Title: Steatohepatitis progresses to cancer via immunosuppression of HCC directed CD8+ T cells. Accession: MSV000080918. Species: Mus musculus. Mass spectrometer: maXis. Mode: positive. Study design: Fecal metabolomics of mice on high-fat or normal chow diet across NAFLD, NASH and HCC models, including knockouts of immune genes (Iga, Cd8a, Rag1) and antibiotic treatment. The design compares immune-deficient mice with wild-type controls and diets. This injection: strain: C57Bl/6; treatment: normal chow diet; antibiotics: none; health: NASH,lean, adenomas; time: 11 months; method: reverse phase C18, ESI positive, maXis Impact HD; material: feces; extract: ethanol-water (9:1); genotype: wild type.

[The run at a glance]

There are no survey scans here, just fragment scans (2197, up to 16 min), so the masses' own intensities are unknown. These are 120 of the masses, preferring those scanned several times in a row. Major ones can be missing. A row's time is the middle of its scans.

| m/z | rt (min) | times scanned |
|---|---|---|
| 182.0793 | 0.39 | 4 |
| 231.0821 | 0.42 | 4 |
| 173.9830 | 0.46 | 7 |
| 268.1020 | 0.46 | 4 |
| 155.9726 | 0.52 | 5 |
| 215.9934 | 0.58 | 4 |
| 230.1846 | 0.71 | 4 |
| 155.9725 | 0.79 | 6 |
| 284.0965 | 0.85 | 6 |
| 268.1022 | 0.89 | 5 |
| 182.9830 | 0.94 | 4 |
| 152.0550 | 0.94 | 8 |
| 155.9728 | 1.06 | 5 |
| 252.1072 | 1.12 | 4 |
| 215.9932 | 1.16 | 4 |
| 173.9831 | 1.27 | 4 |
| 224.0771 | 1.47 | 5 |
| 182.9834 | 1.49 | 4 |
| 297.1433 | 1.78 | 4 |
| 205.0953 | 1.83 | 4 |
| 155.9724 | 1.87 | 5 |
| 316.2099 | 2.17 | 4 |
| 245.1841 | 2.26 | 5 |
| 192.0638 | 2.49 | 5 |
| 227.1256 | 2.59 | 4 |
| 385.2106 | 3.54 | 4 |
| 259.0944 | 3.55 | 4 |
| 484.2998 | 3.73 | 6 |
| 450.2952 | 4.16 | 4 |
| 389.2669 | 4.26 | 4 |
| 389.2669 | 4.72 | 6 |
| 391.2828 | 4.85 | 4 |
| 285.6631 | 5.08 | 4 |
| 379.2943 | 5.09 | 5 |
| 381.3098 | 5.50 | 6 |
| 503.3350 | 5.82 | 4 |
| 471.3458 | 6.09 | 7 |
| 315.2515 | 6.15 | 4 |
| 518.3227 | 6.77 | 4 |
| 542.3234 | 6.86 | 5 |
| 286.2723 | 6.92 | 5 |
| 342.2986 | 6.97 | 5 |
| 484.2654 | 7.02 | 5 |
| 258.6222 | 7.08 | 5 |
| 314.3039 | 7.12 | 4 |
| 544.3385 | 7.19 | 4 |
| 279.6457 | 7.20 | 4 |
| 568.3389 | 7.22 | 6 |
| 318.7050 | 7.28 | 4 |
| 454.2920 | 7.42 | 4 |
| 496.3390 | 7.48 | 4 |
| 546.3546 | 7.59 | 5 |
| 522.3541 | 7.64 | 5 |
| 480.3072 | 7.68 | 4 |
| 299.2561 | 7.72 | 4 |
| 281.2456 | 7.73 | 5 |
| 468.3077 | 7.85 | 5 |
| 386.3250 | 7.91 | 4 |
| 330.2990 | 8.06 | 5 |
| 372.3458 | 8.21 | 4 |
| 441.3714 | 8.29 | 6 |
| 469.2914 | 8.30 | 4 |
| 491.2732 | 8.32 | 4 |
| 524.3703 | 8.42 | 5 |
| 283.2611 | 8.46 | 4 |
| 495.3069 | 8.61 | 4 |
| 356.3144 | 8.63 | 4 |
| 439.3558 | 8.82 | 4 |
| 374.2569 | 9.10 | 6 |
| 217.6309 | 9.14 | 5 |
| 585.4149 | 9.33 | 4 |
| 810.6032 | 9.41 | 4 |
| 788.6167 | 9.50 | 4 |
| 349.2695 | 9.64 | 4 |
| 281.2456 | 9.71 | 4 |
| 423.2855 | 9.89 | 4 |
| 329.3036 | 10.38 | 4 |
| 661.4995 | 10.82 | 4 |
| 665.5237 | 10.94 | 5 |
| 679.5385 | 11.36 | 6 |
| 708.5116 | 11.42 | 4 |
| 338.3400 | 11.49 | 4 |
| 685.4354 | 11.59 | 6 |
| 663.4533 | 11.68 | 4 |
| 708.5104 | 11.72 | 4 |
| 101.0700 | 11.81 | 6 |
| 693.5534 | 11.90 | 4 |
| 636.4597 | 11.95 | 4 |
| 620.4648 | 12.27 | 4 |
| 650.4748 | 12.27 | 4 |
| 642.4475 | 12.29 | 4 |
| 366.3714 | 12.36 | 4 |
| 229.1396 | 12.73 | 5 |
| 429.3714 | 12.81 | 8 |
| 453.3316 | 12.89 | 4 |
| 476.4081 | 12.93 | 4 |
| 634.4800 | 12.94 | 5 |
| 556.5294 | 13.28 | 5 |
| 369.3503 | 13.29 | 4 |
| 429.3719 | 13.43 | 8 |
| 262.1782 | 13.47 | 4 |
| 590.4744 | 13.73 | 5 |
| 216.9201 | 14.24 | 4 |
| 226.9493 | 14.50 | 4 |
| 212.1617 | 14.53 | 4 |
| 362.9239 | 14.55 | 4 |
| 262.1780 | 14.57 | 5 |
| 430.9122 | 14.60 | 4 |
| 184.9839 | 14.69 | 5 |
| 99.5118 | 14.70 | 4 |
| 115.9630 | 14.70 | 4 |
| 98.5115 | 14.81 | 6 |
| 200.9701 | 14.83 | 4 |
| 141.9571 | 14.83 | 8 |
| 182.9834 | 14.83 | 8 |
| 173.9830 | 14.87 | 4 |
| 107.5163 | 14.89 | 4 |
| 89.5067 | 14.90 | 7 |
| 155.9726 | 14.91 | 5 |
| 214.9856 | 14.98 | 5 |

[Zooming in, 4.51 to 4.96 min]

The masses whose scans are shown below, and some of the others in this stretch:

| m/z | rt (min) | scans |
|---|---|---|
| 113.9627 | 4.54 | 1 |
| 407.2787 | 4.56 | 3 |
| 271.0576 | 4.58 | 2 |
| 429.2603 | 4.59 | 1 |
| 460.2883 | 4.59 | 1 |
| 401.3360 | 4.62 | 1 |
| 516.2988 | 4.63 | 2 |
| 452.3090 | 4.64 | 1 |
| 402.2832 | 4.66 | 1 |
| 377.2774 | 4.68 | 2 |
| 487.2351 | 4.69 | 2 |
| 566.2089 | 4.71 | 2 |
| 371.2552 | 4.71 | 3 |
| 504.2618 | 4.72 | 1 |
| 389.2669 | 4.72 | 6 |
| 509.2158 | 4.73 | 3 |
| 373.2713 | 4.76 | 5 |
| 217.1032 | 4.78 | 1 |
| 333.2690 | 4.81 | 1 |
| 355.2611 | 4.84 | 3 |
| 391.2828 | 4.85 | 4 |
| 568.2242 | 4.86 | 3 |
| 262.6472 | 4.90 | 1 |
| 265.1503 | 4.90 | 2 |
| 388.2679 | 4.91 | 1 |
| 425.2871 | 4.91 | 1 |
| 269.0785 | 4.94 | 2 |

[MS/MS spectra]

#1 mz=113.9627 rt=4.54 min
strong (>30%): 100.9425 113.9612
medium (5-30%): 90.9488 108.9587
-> Reads as inorganic or metal-containing ion. A better scan would help confirm this. Confidence 0.65.

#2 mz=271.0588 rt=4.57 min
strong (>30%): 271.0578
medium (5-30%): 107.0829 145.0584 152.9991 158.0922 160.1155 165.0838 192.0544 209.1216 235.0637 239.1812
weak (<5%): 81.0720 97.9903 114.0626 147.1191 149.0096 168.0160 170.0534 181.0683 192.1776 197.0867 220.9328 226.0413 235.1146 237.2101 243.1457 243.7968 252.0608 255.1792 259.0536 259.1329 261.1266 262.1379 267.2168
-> Tentative composition C15H11O5+. A better scan would help confirm this.

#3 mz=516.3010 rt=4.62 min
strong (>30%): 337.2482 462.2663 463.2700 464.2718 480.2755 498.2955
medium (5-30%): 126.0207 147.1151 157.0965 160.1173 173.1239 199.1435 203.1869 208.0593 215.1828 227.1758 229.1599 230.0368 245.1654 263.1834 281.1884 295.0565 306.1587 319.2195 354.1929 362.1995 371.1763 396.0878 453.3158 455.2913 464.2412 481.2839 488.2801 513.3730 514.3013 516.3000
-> [M+H]+ of C26H45NO7S; probably Taurocholic acid, CC(CCC(=O)NCCS(=O)(=O)O)C1CCC2C3C(O)CC4CC(O)CCC4(C)C3CC(O)C12C or a near isomer. Confidence 0.81.
Peak formulas, by exact mass: 516.3000 C26H46NO7S+ (precursor) | 480.2755 C26H42NO5S+ (loss of 2 H2O) | 464.2718 C22H42NO7S+ (loss of C4H4) | 464.2412 C25H38NO5S+ | 463.2700 C23H43O7S+ (loss of C3H3N) | 462.2663 C26H40NO4S+ (loss of 3 H2O) | 453.3158 C26H45O6+ (loss of HNOS) | 362.1995 C17H32NO5S+ | 281.1884 C20H25O+ | 215.1828 C13H27S+ | 208.0593 C10H10NO4+ | 147.1151 C11H15+ | 126.0207 C2H8NO3S+
Candidates for C26H45NO7S [M+H]+, with the chance of each: Taurocholic acid, CC(CCC(=O)NCCS(=O)(=O)O)C1CCC2C3C(O)CC4CC(O)CCC4(C)C3CC(O)C12C 0.17 | CC(CCC(=O)NCCS(=O)(=O)O)C1CCC2C3(O)CCC4CC(O)CCC4(C)C3CC(O)C12C 0.12 | taurohyocholic acid, CC(CCC(=O)NCCS(=O)(=O)O)C1CCC2C3C(O)C(O)C4CC(O)CCC4(C)C3CCC12C 0.06 | CC(CCC(=O)NCCS(=O)(=O)O)C1CCC2C3C(O)CC4CC(O)CCC4(C)C3C(O)CC12C 0.04 | none of these 0.61

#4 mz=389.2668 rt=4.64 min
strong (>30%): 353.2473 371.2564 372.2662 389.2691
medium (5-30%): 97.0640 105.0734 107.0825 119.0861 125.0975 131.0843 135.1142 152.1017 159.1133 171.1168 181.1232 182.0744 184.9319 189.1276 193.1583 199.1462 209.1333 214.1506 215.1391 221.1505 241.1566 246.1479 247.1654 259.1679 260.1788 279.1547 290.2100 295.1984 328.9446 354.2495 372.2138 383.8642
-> Tentative composition C24H37O4+. Confidence 0.86.
Peak formulas, by exact mass: 389.2691 C24H37O4+ (precursor) | 371.2564 C24H35O3+ (loss of H2O) | 353.2473 C24H33O2+ (loss of 2 H2O) | 259.1679 C17H23O2+ | 241.1566 C17H21O+ | 209.1333 C16H17+ | 199.1462 C15H19+ | 193.1583 C13H21O+ | 189.1276 C13H17O+ | 181.1232 C11H17O2+ | 171.1168 C13H15+ | 131.0843 C10H11+ | 125.0975 C8H13O+ | 119.0861 C9H11+ | 97.0640 C6H9O+
Candidates for C24H36O4 [M+H]+, with the chance of each: 3,12-Diketocholanic acid, CC(CCC(=O)O)C1CCC2C3CCC4CC(=O)CCC4(C)C3CC(=O)C12C 0.21 | none of these 0.79

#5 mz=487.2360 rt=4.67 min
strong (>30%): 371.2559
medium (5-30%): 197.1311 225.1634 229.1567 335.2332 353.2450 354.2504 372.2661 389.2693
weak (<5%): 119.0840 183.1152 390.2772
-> Tentative composition C24H39O8S+. A better scan would help confirm this. Much of the strong signal is not assigned to this ion.

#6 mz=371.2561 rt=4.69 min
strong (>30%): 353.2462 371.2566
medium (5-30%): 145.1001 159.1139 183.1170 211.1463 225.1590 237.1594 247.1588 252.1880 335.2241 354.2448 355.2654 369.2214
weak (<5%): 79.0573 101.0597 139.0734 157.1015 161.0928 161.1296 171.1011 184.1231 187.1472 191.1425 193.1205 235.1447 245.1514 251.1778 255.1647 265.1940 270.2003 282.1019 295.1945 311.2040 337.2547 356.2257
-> Tentative composition C24H35O3+. Confidence 0.71.
Peak formulas, by exact mass: 371.2566 C24H35O3+ (precursor) | 353.2462 C24H33O2+ (loss of H2O) | 265.1940 C20H25+ | 251.1778 C19H23+ | 245.1514 C16H21O2+ | 211.1463 C16H19+ | 193.1205 C12H17O2+ | 191.1425 C13H19O+ | 187.1472 C14H19+ | 183.1170 C14H15+ | 171.1011 C9H15O3+ | 157.1015 C12H13+ | 145.1001 C11H13+ | 101.0597 C5H9O2+

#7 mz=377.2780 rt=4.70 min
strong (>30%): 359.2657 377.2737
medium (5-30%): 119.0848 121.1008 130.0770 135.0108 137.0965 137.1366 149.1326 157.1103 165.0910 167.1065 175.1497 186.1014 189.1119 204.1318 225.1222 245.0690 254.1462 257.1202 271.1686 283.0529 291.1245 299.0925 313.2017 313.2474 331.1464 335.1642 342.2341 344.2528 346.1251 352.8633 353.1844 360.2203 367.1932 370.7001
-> Losses from the precursor: H2O to 359.2657. Ranked ion formulas (unconfirmed): C22H37N2O3+, score 0.72. If right, neutral C22H36N2O3, [M+H]+. Under C22H37N2O3+: assigned ions: 359.2657 C22H35N2O2+, 313.2474 C17H33N2O3+, 225.1222 C11H17N2O3+, 175.1497 C13H19+, 167.1065 C10H15O2+, 165.0910 C10H13O2+, 149.1326 C11H17+, 137.0965 C9H13O+, 121.1008 C9H13+, 119.0848 C9H11+. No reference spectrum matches.

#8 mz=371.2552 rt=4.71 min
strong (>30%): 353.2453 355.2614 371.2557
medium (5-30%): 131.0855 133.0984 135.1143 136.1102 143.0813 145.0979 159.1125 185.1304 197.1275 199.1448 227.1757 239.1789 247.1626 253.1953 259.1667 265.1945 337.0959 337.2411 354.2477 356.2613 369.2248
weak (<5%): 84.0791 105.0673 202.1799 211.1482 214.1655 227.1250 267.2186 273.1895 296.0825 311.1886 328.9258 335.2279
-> Composition C24H35O3+; not identified further. A better scan would help confirm this.

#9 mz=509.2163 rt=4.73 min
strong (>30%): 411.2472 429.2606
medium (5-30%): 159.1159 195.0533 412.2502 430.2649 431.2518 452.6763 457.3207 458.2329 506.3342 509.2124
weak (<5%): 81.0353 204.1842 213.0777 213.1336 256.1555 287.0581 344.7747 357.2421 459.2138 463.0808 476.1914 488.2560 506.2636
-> C24H38NaO8S+; most likely C24H38O8S as [M+Na]+. No structure assigned. Confidence 0.79. Class: Steroids and steroid derivatives.
Peak formulas, by exact mass: 509.2124 C24H38NaO8S+ (precursor) | 429.2606 C24H38NaO5+ (loss of SO3) | 411.2472 C24H36NaO4+ (loss of H2O4S)

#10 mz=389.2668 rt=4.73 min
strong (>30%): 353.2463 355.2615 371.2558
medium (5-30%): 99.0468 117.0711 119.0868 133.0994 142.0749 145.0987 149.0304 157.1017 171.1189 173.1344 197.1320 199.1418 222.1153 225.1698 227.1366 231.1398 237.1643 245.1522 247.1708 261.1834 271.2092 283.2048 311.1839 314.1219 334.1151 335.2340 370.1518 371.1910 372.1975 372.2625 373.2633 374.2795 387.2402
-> Tentative composition C24H37O4+. Confidence 0.68. Class: Steroids and steroid derivatives.
Peak formulas, by exact mass: 371.2558 C24H35O3+ (loss of H2O) | 353.2463 C24H33O2+ (loss of 2 H2O) | 335.2340 C24H31O+ (loss of 3 H2O) | 283.2048 C20H27O+ | 261.1834 C17H25O2+ | 247.1708 C16H23O2+ | 245.1522 C16H21O2+ | 231.1398 C15H19O2+ | 197.1320 C15H17+ | 157.1017 C12H13+ | 133.0994 C10H13+ | 119.0868 C9H11+ | 117.0711 C9H9+
Candidates for C24H36O4 [M+H]+, with the chance of each: 3,12-Diketocholanic acid, CC(CCC(=O)O)C1CCC2C3CCC4CC(=O)CCC4(C)C3CC(=O)C12C 0.10 | 3beta-Hydroxy-11-oxo-5beta-chol-8-en-24-oic Acid, CC(CCC(=O)O)C1CCC2C3=C(C(=O)CC21C)C1(C)CCC(O)CC1CC3 0.07 | none of these 0.83

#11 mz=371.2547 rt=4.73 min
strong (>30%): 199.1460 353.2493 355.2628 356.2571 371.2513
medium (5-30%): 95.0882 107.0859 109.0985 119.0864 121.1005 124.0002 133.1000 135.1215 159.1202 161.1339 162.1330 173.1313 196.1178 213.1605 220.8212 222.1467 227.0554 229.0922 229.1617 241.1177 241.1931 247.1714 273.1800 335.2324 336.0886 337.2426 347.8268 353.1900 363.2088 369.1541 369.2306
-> Losses from the precursor: 2 H2O to 335.2324. By mass alone: 107.0859 C8H11+. Formula: undetermined. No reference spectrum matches.

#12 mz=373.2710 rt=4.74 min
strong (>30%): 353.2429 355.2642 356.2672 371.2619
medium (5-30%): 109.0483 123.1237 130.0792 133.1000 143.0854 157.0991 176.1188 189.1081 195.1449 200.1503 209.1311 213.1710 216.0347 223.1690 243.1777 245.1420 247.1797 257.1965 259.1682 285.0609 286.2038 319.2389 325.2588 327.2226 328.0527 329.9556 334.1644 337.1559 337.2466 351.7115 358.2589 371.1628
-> Composition C24H37O3+; not identified further. A better scan would help confirm this.

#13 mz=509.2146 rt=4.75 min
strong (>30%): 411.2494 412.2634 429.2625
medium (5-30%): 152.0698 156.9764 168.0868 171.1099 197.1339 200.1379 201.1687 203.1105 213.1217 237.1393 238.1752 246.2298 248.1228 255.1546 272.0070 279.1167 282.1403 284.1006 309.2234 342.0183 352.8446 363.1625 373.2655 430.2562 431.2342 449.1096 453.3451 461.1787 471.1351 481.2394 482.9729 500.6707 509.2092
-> C24H38NaO8S+; most likely C24H38O8S as [M+Na]+. No structure assigned. A better scan would help confirm this. Confidence 0.80.
Peak formulas, by exact mass: 429.2625 C24H38NaO5+ (loss of SO3) | 411.2494 C24H36NaO4+ (loss of H2O4S) | 255.1546 C12H24NaO4+ | 203.1105 C10H19O2S+ | 201.1687 C12H25S+
Candidates for C24H38O8S [M+Na]+, with the chance of each: CC(CCC(=O)O)C1CCC2C3C(O)CC4CC(OS(=O)(=O)O)CCC4(C)C3CC(=O)C12C (in silico) 0.04 | CC(CCC(=O)O)C1CCC2C3C(=O)CC4CC(OS(=O)(=O)O)CCC4(C)C3CC(O)C12C (in silico) 0.03 | CC(CCC(=O)O)C1CCC2C3C(OS(=O)(=O)O)CC4CC(=O)CCC4(C)C3CC(O)C12C 0.03 | none of these 0.90

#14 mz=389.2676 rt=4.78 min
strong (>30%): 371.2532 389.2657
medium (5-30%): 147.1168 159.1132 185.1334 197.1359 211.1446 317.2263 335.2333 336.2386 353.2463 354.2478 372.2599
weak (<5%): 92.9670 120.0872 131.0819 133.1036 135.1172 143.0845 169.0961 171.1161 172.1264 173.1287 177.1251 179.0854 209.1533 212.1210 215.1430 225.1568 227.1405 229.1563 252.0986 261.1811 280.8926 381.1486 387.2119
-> Composition C24H37O4+; not identified further. A better scan would help confirm this.

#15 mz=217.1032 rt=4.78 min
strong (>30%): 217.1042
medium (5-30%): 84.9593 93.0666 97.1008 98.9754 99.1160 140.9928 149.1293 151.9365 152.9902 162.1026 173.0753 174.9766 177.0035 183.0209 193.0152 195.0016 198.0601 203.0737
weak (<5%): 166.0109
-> Formula: undetermined. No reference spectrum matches.

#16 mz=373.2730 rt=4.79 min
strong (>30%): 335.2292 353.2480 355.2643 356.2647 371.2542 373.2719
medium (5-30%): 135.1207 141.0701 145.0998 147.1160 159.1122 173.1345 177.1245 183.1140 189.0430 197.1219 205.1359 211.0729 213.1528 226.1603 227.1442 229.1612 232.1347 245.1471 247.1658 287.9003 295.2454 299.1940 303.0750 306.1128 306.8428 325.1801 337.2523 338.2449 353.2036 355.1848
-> Tentative composition C24H37O3+. Much of the strong signal is not assigned to this ion.

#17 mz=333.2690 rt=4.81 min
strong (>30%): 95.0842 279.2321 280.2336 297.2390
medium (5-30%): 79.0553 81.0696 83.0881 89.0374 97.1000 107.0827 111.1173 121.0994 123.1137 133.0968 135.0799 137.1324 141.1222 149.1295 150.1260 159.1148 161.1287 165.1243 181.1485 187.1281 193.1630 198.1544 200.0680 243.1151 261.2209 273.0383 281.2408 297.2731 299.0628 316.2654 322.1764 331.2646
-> By mass alone: 111.1173 C8H15+, 97.1000 C7H13+, 79.0553 C6H7+. Formula: undetermined. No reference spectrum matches.

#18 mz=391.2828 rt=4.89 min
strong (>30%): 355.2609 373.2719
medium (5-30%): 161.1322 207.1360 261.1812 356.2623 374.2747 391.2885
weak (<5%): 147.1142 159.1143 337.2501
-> Composition C24H39O4+; not identified further. Confidence 1.00. Class: Steroids and steroid derivatives.
Peak formulas, by exact mass: 391.2885 C24H39O4+ (precursor) | 373.2719 C24H37O3+ (loss of H2O) | 355.2609 C24H35O2+ (loss of 2 H2O) | 337.2501 C24H33O+ (loss of 3 H2O) | 207.1360 C13H19O2+ | 161.1322 C12H17+
Candidates, with the chance of each: 3beta-Hydroxy-11-oxo-5beta-cholan-24-oic Acid, CC(CCC(=O)O)C1CCC2C3CCC4CC(O)CCC4(C)C3C(=O)CC12C as [M+H]+ 0.06 | cholic acid, CC(CCC(=O)O)C1CCC2C3C(O)CC4CC(O)CCC4(C)C3CC(O)C12C as [M+H-H2O]+ 0.04 | 3a,7k-chenodeoxy-cholic-acid, CC(CCC(=O)O)C1CCC2C3C(=O)CC4CC(O)CCC4(C)C3CCC12C as [M+H]+ 0.04 | none of these 0.86

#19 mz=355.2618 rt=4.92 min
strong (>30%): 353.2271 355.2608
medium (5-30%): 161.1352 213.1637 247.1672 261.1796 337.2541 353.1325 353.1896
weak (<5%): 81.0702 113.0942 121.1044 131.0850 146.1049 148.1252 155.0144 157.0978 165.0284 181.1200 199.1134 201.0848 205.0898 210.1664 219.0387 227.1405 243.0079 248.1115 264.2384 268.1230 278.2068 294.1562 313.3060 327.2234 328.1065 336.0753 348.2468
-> Tentative composition C24H35O2+. A better scan would help confirm this.

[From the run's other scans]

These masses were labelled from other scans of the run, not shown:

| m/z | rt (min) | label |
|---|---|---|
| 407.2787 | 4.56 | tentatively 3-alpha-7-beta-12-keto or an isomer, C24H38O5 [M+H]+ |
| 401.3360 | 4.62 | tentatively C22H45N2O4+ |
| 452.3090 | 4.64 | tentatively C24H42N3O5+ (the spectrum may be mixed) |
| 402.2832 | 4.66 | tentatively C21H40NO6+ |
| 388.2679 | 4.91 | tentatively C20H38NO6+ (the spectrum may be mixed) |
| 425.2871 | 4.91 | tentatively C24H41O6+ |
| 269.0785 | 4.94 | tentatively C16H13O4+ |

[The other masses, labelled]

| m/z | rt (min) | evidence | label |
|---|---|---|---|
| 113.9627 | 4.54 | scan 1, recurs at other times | probably an inorganic or metal-containing ion (perhaps background, or a peak's tail) |
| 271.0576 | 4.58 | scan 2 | tentatively C15H11O5+ |
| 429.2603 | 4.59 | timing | probably [M+Na]+ of the molecule that gives 407.2787 (tentatively 3-alpha-7-beta-12-keto or an isomer) |
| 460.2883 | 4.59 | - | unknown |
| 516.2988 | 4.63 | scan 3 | likely Taurocholic acid or an isomer, C26H45NO7S [M+H]+ |
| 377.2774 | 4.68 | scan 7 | unknown |
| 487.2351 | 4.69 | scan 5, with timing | probably [M+H]+ of the molecule that gives 509.2158 (C24H38O8S) |
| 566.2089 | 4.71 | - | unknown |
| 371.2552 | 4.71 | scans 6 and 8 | tentatively C24H35O3+ |
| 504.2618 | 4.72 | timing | probably [M+NH4]+ of the molecule that gives 509.2158 (C24H38O8S) |
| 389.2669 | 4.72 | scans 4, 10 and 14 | tentatively C24H37O4+ |
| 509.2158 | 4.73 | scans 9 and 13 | probably C24H38O8S [M+Na]+ |
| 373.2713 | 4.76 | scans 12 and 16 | probably C24H37O3+ |
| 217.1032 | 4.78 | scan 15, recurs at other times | unknown (perhaps background, or a peak's tail) |
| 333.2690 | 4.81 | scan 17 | unknown |
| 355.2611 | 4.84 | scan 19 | tentatively C24H35O2+ |
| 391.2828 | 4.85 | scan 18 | C24H39O4+ |
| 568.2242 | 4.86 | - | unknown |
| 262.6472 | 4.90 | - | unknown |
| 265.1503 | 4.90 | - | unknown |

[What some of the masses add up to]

- At 4.56 min, 2 masses probably come from one molecule, tentatively 3-alpha-7-beta-12-keto or an isomer (C24H38O5): 407.2787 [M+H]+ and 429.2603 [M+Na]+.
- At 4.73 min, 3 masses probably come from one molecule, C24H38O8S: 509.2158 [M+Na]+, 487.2351 [M+H]+ and 504.2618 [M+NH4]+.